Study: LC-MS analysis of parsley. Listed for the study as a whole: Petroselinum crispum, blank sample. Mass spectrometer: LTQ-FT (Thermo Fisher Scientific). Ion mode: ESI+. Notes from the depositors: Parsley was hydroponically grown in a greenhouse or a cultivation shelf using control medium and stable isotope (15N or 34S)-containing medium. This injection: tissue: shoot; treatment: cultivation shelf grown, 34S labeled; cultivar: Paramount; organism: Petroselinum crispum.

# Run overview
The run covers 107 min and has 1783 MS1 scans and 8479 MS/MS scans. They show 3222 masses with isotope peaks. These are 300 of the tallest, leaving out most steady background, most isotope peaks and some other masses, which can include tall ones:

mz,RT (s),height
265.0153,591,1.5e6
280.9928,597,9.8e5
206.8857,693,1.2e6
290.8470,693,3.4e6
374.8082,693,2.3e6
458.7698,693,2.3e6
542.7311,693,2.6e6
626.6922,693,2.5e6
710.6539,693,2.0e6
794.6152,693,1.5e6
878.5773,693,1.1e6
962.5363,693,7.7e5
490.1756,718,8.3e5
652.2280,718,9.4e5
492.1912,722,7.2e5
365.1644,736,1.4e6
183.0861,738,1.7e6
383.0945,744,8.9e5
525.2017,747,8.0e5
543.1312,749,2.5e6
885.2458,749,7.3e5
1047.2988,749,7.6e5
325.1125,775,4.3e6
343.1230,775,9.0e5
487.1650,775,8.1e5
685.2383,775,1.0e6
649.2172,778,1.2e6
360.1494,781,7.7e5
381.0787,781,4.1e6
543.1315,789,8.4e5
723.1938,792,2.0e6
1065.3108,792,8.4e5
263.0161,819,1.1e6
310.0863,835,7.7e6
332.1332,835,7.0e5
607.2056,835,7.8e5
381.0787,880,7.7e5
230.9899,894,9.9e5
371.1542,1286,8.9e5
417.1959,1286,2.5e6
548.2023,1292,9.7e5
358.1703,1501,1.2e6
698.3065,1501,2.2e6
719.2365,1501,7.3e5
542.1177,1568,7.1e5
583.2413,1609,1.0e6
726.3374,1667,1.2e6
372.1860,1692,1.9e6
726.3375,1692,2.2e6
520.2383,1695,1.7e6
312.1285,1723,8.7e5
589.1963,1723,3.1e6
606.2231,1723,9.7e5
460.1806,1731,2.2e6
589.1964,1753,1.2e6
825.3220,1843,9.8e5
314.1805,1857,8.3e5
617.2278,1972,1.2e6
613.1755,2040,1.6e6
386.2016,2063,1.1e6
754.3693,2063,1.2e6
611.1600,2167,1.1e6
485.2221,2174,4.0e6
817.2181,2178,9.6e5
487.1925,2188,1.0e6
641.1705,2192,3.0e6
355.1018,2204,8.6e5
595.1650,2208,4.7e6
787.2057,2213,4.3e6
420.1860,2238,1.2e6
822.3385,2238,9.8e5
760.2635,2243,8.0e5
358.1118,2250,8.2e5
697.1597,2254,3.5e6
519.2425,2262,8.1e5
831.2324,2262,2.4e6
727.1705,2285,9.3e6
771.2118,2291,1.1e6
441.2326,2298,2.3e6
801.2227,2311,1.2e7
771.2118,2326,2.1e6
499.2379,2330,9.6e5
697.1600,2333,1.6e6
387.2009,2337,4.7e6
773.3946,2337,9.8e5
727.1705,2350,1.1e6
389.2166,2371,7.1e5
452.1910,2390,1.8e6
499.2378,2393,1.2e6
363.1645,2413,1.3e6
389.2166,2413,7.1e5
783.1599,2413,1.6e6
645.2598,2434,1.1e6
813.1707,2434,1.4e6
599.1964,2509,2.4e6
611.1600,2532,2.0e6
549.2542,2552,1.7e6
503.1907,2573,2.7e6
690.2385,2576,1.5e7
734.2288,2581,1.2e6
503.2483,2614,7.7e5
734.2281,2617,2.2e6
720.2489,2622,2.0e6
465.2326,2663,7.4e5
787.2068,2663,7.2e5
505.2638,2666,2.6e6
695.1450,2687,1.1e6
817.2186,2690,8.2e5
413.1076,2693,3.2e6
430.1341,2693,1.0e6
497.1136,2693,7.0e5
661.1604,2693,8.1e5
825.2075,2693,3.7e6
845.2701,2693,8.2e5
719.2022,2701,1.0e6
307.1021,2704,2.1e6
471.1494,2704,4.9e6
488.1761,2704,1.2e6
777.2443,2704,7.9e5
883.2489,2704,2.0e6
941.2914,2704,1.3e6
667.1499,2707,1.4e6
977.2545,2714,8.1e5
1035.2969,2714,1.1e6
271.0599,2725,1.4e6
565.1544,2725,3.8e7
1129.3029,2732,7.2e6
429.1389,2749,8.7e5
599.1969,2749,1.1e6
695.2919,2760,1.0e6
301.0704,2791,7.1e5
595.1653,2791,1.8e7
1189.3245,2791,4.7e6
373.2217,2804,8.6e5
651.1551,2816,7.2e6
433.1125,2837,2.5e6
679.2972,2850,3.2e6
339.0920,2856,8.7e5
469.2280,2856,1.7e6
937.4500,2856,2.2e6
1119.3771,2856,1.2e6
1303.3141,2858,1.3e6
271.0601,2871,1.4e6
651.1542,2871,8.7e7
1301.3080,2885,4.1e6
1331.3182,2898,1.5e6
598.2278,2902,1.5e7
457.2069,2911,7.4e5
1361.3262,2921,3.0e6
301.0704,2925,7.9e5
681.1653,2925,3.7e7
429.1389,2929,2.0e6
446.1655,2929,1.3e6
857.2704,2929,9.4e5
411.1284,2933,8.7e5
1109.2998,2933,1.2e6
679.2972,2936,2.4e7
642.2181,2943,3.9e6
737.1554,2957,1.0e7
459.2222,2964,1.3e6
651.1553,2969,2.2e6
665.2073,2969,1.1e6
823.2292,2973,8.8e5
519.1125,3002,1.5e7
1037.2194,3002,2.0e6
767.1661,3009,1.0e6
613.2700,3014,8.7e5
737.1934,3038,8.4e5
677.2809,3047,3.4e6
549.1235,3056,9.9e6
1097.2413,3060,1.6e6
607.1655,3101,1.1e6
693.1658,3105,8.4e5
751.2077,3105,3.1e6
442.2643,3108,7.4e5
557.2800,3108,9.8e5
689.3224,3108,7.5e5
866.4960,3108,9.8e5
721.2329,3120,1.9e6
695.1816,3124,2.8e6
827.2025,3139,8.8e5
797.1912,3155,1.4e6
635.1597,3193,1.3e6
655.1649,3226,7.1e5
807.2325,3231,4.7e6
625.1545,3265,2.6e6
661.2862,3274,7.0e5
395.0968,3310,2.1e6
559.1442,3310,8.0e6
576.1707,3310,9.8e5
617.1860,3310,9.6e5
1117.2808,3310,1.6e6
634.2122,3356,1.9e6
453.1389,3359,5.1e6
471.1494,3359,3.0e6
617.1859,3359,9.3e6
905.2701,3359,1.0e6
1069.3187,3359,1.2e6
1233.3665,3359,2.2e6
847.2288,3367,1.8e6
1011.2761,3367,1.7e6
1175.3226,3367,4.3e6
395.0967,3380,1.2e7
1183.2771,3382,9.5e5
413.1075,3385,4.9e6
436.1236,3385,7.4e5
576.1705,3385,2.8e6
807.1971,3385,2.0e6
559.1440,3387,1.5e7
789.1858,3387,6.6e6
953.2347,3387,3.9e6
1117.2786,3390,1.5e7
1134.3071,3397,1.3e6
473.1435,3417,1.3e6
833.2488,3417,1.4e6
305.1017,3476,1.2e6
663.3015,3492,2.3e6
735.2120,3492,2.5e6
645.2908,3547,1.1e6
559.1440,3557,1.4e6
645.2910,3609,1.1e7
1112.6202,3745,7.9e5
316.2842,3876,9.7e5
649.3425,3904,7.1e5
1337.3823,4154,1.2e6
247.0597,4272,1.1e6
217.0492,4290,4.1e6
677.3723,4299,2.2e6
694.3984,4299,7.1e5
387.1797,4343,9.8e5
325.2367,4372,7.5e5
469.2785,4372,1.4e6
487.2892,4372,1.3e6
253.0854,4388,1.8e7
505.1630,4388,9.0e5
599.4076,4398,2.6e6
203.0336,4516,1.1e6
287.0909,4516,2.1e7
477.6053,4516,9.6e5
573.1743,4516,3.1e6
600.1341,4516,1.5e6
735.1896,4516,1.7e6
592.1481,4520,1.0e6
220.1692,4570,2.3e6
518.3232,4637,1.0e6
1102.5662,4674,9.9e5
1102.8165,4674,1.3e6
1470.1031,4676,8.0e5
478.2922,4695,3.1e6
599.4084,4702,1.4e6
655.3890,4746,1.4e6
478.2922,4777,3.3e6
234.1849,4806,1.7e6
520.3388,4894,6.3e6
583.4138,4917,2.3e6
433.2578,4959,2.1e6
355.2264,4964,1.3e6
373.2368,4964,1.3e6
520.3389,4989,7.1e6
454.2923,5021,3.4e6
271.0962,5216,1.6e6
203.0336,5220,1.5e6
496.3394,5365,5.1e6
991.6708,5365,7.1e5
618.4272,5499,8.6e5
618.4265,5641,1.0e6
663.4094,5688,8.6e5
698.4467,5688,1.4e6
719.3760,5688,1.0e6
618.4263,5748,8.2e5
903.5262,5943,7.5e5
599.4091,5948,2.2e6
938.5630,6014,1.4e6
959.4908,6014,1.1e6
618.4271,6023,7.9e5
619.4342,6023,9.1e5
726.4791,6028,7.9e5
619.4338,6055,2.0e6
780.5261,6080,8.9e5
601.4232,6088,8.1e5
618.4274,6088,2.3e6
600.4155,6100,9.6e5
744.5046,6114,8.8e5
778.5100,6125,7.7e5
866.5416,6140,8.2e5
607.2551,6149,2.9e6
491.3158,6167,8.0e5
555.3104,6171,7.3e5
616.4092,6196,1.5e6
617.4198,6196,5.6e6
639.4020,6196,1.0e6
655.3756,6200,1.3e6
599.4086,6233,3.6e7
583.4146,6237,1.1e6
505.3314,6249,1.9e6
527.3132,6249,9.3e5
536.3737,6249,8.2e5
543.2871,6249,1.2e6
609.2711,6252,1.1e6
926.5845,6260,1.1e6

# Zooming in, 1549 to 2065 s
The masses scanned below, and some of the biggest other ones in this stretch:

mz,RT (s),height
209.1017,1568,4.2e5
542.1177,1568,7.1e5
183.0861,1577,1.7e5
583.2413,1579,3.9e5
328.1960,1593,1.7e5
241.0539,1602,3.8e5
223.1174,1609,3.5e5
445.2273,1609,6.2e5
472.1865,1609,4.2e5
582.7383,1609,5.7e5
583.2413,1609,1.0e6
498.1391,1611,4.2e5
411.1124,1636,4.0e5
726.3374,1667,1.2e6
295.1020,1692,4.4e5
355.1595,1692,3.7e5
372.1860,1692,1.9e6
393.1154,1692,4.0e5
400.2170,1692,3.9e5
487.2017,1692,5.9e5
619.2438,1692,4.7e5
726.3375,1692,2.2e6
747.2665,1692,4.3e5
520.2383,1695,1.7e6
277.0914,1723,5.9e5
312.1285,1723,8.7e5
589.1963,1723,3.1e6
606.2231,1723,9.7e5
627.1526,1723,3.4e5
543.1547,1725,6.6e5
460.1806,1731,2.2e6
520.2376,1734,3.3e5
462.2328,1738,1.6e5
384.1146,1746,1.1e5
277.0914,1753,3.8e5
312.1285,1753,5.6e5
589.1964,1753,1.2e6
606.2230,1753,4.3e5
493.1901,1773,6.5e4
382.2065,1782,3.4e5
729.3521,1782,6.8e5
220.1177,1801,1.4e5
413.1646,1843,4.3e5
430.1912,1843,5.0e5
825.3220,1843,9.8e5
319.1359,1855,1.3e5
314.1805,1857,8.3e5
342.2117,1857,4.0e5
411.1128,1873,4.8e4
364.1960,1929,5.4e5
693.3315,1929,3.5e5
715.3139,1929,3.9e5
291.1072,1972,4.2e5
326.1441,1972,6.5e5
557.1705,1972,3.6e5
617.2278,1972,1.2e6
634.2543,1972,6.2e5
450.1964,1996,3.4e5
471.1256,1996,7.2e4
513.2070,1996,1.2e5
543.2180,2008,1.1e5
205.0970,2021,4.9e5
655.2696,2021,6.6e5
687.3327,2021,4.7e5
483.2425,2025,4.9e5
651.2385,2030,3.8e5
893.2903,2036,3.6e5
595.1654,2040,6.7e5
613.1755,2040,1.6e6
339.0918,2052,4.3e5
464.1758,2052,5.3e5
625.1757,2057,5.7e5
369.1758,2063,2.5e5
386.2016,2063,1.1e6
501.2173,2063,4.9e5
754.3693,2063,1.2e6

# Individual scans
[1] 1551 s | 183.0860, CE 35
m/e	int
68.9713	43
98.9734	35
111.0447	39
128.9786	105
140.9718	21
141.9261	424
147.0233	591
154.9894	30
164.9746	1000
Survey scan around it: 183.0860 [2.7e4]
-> Tentative composition C6H15O6+. A better scan would help confirm this. Much of the strong signal is not assigned to this ion.

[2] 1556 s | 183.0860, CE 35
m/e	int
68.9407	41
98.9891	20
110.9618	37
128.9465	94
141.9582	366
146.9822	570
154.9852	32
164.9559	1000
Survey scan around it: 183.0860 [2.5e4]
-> Tentative composition C6H15O6+. A better scan would help confirm this. Much of the strong signal is not assigned to this ion.

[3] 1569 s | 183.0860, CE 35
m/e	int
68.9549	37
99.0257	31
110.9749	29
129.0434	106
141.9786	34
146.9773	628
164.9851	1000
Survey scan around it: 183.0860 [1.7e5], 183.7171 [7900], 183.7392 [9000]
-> Tentative composition C6H15O6+. A better scan would help confirm this. Much of the strong signal is not assigned to this ion.

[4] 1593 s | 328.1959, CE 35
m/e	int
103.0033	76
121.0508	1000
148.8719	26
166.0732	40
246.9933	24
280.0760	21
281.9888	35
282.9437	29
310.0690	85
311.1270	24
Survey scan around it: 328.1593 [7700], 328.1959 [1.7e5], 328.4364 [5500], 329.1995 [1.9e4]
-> No annotation.

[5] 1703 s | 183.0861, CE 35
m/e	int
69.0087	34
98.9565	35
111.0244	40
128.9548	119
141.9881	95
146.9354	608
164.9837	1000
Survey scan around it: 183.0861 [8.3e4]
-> Tentative composition C6H15O6+. Much of the strong signal is not assigned to this ion.

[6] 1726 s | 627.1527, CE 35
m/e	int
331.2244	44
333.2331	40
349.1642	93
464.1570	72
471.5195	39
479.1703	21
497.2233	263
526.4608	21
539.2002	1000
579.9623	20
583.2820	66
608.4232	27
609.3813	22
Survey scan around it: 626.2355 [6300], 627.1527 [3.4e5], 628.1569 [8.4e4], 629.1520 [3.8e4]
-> Candidate ion formulas, none certain: C22H36N4O11PS2+, score 0.29.

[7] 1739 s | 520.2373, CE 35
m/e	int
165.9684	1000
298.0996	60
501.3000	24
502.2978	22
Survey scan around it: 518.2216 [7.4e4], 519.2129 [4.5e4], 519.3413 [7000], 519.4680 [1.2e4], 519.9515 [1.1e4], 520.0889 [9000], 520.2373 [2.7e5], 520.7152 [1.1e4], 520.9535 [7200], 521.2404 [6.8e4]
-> Candidate ion formulas, none certain: C27H40NO5P2+, score 0.23.

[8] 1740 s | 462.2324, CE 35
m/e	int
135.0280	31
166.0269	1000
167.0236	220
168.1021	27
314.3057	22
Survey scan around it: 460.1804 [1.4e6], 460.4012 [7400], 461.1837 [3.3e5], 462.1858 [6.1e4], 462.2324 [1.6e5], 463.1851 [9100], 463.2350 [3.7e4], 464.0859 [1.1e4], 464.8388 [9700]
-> Not annotated.

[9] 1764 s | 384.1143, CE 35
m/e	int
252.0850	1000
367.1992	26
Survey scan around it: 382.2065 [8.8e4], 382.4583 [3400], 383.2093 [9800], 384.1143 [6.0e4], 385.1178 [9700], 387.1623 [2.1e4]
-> [M+H]+ of C14H17N5O8; best candidate, uncertain: S-N6-succinyladenosine, O=C(O)CC(Nc1ncnc2c1ncn2C1OC(CO)C(O)C1O)C(=O)O. A better scan would help confirm this.
Chance of each structure for C14H17N5O8 [M+H]+:
- S-N6-succinyladenosine, O=C(O)CC(Nc1ncnc2c1ncn2C1OC(CO)C(O)C1O)C(=O)O (58%)
- none of these (42%)

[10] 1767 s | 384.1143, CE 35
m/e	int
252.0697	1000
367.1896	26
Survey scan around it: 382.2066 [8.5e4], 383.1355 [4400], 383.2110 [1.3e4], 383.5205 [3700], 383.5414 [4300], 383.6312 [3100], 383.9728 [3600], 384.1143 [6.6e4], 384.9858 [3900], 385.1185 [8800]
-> [M+H]+ of C14H17N5O8; best candidate, uncertain: S-N6-succinyladenosine, O=C(O)CC(Nc1ncnc2c1ncn2C1OC(CO)C(O)C1O)C(=O)O.
Chance of each structure for C14H17N5O8 [M+H]+:
- S-N6-succinyladenosine, O=C(O)CC(Nc1ncnc2c1ncn2C1OC(CO)C(O)C1O)C(=O)O (62%)
- none of these (38%)

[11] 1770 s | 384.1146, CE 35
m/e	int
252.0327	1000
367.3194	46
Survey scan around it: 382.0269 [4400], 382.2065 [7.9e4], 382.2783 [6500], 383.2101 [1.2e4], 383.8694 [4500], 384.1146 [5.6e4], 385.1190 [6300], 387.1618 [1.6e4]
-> [M+H]+ of C14H17N5O8; best candidate, uncertain: S-N6-succinyladenosine, O=C(O)CC(Nc1ncnc2c1ncn2C1OC(CO)C(O)C1O)C(=O)O. A better scan would help confirm this.
Chance of each structure for C14H17N5O8 [M+H]+:
- S-N6-succinyladenosine, O=C(O)CC(Nc1ncnc2c1ncn2C1OC(CO)C(O)C1O)C(=O)O (58%)
- none of these (42%)
Peak assignments:
- 252.0327 C5H8N4O8+•

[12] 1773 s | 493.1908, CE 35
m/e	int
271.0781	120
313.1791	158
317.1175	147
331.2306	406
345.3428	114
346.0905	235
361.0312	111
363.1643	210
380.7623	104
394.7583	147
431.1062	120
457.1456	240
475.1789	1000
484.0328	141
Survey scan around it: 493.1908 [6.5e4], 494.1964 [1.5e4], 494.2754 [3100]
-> Candidate ion formulas, none certain: C26H29N4O4S+, score 0.09.

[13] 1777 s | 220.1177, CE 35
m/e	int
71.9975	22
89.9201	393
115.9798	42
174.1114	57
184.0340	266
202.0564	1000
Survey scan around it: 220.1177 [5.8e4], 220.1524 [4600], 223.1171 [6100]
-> Tentative composition C9H18NO5+. Much of the strong signal is not assigned to this ion.

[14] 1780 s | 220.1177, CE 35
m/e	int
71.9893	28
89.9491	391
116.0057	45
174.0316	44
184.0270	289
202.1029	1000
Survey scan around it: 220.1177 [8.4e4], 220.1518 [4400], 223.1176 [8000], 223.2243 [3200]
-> Ion formula C9H18NO5+; adduct and structure open. Much of the strong signal is not assigned to this ion.

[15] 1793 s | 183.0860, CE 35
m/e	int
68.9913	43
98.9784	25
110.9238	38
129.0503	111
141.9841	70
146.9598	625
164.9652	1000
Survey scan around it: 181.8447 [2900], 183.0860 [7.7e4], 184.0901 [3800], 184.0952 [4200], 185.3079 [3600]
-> Tentative composition C6H15O6+. This spectrum alone may not be enough to confirm it. Much of the strong signal is not assigned to this ion.

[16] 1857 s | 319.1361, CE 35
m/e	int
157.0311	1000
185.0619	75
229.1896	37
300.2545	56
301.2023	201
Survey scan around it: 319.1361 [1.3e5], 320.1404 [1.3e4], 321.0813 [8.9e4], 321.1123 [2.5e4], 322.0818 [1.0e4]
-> Tentative composition C12H24NaO8+. Another ion of the same compound would help confirm this.

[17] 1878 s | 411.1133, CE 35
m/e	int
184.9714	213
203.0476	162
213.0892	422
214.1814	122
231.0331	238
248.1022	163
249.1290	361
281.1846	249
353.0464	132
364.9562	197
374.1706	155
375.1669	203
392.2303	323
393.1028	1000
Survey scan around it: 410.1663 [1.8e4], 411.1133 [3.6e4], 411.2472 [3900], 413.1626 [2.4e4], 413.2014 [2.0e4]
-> Neutral losses: H2O to 393.1028.

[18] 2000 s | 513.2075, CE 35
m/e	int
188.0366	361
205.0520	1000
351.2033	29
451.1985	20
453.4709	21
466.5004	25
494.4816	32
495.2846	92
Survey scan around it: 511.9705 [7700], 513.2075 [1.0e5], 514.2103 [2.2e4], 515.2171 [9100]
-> Candidate ion formulas, none certain: C23H33N2O11+, score 0.14.

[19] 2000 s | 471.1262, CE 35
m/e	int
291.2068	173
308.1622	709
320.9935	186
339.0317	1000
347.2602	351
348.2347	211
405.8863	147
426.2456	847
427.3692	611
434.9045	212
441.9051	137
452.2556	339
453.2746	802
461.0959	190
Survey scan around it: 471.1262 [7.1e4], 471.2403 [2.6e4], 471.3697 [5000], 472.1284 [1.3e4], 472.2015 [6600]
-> Tentative composition C22H24NaO10+. Much of the strong signal is not assigned to this ion.

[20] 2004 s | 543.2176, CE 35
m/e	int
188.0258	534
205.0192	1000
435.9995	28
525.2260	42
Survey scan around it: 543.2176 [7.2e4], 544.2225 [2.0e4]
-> Candidate ion formulas, none certain: C24H35N2O12+, score 0.41.

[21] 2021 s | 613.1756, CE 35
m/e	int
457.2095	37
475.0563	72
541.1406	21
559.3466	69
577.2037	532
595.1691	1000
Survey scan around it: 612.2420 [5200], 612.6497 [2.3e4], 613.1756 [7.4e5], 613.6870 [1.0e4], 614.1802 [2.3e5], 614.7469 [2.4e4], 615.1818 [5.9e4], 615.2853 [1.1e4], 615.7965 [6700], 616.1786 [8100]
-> Tentative composition C27H33O16+. Another ion of the same compound would help confirm this.

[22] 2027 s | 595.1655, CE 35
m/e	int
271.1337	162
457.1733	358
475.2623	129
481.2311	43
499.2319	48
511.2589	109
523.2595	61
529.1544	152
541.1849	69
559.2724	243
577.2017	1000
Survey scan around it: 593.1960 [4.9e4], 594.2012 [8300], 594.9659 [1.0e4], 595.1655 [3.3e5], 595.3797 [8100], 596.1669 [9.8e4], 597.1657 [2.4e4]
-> Tentative composition C27H31O15+. A better scan would help confirm this. Much of the strong signal is not assigned to this ion.

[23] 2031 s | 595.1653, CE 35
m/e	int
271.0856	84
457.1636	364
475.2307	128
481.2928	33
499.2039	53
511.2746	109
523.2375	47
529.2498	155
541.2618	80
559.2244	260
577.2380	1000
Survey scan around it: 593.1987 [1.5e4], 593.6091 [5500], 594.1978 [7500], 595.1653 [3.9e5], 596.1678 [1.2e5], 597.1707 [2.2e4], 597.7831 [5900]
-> Tentative composition C27H31O15+. A better scan would help confirm this. Much of the strong signal is not assigned to this ion.

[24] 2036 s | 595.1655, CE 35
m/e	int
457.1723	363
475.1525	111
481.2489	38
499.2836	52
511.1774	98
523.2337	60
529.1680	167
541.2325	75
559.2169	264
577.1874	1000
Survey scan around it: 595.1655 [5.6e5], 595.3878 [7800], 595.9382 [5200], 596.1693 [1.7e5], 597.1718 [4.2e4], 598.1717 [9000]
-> Tentative composition C27H31O15+. A better scan would help confirm this. Much of the strong signal is not assigned to this ion.

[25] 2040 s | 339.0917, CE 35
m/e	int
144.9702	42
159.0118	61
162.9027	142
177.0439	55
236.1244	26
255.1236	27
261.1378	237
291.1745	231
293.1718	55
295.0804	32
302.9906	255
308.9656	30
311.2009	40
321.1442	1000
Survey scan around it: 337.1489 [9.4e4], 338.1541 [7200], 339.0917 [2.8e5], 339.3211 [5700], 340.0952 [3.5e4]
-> Tentative composition C12H19O11+. Much of the strong signal is not assigned to this ion.

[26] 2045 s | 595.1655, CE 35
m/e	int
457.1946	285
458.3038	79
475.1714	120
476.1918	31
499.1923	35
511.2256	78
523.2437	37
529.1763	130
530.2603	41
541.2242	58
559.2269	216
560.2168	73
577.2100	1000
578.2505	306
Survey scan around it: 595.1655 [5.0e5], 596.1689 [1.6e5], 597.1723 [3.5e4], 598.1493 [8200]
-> Tentative composition C27H31O15+. A better scan would help confirm this. Much of the strong signal is not assigned to this ion.

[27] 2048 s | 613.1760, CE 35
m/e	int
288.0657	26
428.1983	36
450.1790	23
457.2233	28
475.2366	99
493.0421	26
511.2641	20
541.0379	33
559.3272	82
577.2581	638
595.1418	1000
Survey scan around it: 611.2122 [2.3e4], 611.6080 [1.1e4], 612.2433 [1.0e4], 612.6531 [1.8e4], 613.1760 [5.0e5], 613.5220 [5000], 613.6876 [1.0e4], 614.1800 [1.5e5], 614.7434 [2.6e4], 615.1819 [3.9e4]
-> Tentative composition C27H33O16+. Another ion of the same compound would help confirm this. Much of the strong signal is not assigned to this ion.

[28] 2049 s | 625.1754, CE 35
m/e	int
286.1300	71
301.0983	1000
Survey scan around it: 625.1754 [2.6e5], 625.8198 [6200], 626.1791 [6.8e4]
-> Tentative composition C28H33O16+. A better scan would help confirm this.

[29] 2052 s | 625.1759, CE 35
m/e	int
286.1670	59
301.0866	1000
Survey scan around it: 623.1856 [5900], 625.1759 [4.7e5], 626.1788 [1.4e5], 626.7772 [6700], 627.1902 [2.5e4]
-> Tentative composition C28H33O16+.
Peak assignments:
- 301.0866 C20H13O3+

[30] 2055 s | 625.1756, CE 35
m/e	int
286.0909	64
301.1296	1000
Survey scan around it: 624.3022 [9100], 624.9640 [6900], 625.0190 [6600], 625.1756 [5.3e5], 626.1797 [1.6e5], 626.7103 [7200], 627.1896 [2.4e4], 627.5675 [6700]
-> Tentative composition C28H33O16+.
Peak assignments:
- 301.1296 C14H21O7+

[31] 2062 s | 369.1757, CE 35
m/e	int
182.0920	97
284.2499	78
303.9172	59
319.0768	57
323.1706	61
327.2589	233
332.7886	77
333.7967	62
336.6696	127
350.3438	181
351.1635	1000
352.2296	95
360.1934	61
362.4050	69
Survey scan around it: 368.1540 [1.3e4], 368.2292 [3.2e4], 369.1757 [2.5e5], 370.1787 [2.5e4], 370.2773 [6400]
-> Candidate ion formulas, none certain: C15H29O10+, score 0.68. If right, neutral C15H28O10, [M+H]+. Assuming C15H29O10+: peaks explained: 351.1635 C15H27O9+, 323.1706 C14H27O8+.

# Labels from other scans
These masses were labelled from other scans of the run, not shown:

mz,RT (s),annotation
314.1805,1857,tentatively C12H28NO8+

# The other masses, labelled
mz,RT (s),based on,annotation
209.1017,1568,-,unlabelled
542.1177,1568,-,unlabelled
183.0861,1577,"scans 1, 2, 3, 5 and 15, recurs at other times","tentatively C6H15O6+ (the spectrum may be mixed) (perhaps background, or a peak's tail)"
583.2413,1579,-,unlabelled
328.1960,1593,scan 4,unlabelled
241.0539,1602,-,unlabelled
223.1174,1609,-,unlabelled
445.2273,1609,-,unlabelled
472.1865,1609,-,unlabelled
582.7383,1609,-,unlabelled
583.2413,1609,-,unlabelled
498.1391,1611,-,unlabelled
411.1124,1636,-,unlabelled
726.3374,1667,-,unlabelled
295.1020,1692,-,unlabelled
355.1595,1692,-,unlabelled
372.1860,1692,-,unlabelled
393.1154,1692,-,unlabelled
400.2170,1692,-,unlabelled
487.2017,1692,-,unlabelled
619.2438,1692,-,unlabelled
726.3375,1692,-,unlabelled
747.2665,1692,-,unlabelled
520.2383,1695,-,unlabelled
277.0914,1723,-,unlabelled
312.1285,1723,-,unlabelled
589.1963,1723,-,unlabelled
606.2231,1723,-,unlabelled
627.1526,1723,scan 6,unlabelled
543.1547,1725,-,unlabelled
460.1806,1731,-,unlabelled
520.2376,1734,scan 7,unlabelled
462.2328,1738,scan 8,unlabelled
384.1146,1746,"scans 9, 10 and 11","tentatively S-N6-succinyladenosine, C14H17N5O8 [M+H]+"
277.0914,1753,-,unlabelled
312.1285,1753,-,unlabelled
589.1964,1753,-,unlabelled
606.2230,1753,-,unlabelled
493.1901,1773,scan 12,unlabelled
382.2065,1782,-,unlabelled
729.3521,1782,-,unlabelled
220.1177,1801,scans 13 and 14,tentatively C9H18NO5+ (the spectrum may be mixed)
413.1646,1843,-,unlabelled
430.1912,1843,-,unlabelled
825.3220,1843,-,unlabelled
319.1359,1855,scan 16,tentatively C12H24NaO8+
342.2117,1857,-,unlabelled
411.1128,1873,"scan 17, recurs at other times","unlabelled (perhaps background, or a peak's tail)"
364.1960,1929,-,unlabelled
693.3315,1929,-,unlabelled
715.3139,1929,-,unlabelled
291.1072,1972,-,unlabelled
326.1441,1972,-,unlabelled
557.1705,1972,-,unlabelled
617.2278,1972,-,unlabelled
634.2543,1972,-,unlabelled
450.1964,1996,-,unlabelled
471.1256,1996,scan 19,tentatively C22H24NaO10+ (the spectrum may be mixed)
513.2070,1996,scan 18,unlabelled
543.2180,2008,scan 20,unlabelled
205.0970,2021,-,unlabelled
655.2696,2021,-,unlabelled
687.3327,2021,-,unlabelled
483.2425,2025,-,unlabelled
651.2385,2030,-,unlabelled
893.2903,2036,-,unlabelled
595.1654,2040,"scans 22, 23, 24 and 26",tentatively C27H31O15+ (the spectrum may be mixed)
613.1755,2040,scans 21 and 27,tentatively C27H33O16+
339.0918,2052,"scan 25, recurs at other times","tentatively C12H19O11+ (the spectrum may be mixed) (perhaps background, or a peak's tail)"
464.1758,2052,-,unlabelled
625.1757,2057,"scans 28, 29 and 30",tentatively C28H33O16+
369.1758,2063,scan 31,unlabelled
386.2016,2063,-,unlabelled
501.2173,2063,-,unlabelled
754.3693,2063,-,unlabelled